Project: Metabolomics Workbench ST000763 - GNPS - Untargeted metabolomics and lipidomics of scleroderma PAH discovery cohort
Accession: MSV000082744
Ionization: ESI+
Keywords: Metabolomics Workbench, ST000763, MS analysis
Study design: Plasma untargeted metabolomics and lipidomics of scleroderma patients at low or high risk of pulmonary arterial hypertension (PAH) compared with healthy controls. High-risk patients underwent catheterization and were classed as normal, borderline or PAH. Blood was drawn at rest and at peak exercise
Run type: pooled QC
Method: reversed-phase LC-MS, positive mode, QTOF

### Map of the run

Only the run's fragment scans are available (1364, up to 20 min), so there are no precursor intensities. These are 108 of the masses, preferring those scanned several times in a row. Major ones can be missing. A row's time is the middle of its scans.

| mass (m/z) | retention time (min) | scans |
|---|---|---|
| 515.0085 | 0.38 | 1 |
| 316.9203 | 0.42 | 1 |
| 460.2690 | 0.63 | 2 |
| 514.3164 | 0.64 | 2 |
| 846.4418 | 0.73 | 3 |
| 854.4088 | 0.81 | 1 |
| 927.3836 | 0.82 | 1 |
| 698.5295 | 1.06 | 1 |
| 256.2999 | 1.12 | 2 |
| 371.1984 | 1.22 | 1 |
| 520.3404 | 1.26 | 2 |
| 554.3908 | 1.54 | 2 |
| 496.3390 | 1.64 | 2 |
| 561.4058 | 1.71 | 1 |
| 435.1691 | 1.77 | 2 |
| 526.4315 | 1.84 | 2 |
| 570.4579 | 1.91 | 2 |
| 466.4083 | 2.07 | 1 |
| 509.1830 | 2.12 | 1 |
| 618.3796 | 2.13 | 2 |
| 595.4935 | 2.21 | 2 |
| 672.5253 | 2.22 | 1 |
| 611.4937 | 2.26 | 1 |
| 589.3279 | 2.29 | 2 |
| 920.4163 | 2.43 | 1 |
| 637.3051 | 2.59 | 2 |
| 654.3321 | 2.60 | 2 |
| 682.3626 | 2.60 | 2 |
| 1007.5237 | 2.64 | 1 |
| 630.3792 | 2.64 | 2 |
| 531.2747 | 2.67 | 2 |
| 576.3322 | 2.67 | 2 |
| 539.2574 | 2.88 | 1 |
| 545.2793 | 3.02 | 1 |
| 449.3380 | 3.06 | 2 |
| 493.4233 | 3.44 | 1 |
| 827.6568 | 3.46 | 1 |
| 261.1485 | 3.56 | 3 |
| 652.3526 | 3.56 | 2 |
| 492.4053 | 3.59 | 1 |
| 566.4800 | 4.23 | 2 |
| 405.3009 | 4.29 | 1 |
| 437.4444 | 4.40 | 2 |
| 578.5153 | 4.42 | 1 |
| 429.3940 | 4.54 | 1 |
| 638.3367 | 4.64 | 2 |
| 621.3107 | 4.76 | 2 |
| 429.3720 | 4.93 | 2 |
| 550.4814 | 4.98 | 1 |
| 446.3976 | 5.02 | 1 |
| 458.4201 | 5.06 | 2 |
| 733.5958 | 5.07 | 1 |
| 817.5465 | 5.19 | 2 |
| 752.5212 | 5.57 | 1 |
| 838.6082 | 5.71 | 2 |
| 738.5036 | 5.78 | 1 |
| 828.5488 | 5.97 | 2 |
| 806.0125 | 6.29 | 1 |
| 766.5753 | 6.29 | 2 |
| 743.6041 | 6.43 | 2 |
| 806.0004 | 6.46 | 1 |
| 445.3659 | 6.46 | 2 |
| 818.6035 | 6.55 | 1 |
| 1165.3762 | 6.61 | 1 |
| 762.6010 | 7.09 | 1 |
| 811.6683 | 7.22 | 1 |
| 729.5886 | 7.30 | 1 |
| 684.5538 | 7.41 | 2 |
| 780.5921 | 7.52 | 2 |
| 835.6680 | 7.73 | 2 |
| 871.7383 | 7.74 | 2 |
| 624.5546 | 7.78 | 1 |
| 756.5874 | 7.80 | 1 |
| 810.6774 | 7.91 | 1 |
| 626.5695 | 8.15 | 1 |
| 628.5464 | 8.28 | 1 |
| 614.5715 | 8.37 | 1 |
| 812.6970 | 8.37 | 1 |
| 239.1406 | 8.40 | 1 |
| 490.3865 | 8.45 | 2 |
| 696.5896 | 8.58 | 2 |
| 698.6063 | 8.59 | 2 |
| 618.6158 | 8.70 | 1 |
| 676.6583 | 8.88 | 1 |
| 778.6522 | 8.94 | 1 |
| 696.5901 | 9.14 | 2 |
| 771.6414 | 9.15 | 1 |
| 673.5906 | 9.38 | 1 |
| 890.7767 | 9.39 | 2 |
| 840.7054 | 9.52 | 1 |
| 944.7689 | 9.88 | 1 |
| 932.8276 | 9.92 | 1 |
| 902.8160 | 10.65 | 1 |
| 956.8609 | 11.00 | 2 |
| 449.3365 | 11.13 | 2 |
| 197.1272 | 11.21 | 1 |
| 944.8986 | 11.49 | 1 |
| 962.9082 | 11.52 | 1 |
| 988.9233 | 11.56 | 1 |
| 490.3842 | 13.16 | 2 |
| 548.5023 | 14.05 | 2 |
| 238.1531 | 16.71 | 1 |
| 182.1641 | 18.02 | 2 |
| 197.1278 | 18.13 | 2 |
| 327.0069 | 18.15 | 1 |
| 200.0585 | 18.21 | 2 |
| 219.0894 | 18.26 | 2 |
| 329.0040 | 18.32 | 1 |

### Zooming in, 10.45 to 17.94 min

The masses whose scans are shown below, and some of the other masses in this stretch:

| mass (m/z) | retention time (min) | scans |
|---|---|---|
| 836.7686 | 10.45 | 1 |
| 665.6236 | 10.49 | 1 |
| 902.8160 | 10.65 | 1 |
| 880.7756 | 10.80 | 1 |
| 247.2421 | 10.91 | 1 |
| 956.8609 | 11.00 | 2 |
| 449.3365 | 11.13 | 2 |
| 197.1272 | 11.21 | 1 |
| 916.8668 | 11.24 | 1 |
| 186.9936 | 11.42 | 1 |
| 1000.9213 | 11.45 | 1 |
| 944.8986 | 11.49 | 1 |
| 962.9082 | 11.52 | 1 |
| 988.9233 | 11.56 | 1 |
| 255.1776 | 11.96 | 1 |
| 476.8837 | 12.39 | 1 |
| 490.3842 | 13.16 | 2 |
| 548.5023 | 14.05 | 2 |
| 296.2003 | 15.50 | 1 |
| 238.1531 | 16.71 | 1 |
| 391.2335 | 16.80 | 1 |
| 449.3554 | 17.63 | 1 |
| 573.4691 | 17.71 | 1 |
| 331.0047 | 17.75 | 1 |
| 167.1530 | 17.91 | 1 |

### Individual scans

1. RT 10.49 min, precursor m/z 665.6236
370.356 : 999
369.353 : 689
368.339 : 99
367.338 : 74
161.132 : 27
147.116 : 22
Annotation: Ion formula C46H81O2+; adduct and structure open.

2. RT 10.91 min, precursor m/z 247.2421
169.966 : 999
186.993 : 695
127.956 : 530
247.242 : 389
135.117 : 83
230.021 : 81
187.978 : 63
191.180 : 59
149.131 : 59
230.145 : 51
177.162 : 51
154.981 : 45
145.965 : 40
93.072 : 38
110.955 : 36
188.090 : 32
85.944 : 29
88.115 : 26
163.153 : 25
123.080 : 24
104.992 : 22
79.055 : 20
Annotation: Ion formula probably C18H31+. The call may need more than this one scan. Much of the strong signal is not assigned to this ion.

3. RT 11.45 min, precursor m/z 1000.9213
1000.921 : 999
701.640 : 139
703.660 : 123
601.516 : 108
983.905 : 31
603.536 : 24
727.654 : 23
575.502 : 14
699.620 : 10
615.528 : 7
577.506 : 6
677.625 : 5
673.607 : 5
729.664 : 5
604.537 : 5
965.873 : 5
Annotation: Lipid: TG 61:3 (C64H118O6, [M+NH4]+).
Annotated peaks:
- 575.502 C37H67O4+
- 601.516 C39H69O4+
- 603.536 C39H71O4+
- 703.660 C46H87O4+
- 983.905 C64H119O6+
- 1000.921 C64H122NO6+ precursor

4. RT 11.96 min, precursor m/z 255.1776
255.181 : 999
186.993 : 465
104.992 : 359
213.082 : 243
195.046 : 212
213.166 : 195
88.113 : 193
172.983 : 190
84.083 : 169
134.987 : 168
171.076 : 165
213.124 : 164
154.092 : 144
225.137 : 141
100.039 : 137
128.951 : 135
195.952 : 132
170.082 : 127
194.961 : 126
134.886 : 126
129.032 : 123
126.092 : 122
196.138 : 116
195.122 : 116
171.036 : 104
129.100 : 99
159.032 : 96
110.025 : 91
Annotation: Unassigned.

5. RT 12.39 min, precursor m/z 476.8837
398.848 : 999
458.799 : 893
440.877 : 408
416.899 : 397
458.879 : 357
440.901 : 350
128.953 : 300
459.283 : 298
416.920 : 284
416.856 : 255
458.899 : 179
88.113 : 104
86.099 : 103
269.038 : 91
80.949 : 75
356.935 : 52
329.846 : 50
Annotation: Likely inorganic or metal-containing ion. (p = 0.65)

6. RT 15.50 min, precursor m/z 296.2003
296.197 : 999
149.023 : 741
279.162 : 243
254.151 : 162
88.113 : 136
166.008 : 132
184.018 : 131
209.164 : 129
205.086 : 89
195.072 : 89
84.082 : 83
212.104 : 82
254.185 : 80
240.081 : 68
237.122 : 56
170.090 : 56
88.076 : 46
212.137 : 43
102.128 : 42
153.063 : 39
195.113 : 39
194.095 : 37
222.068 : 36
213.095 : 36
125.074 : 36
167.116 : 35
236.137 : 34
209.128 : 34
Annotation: Low-mass fragments fit 102.128 C6H16N+, 88.113 C5H14N+, 88.076 C4H10NO+.

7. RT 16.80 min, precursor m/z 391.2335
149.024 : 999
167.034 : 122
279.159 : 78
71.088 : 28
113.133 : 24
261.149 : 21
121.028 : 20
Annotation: Tentative formulas, best first: C20H31N4O4+, score 0.21.

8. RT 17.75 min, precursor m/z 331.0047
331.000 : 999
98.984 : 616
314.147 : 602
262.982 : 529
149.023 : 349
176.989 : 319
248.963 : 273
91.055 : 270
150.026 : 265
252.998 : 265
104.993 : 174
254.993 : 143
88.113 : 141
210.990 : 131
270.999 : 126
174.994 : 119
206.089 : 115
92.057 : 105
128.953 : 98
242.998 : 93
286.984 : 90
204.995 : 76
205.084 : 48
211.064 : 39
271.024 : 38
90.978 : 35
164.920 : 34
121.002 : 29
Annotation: Low-mass fragments fit 91.055 C7H7+, 88.113 C5H14N+.

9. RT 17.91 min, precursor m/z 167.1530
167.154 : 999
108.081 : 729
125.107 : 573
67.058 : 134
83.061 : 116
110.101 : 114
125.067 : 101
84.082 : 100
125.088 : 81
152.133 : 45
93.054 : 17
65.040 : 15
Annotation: Ion formula C10H19N2+; adduct and structure open. (p = 0.91).
Annotated peaks:
- 83.061 C4H7N2+
- 108.081 C7H10N+
- 125.107 C7H13N2+
- 167.154 C10H19N2+ precursor

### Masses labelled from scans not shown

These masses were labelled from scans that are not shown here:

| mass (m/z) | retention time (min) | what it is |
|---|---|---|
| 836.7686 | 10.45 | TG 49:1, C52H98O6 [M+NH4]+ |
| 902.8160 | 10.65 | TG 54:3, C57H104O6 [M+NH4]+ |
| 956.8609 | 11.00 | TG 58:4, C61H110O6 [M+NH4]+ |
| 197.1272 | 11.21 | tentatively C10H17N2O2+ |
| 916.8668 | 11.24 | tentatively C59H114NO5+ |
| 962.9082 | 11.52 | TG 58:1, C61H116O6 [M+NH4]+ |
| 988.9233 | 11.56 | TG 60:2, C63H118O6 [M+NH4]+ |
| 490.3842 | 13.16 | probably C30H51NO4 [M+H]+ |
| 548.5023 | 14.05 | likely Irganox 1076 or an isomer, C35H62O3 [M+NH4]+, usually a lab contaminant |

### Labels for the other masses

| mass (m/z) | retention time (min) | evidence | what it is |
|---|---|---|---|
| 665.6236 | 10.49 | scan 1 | probably C46H81O2+ |
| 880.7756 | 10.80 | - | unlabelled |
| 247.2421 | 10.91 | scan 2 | tentatively C18H31+ (the spectrum may be mixed) |
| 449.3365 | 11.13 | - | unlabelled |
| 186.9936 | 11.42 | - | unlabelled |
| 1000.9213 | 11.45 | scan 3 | TG 61:3, C64H118O6 [M+NH4]+ |
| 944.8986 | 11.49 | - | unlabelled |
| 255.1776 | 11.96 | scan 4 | unlabelled |
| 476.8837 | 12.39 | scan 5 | probably an inorganic or metal-containing ion |
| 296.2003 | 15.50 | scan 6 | unlabelled |
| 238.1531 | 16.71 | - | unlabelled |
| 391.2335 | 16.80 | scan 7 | unlabelled |
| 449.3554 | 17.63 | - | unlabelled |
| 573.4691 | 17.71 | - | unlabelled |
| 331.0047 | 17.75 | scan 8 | unlabelled |
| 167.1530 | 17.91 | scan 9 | C10H19N2+ |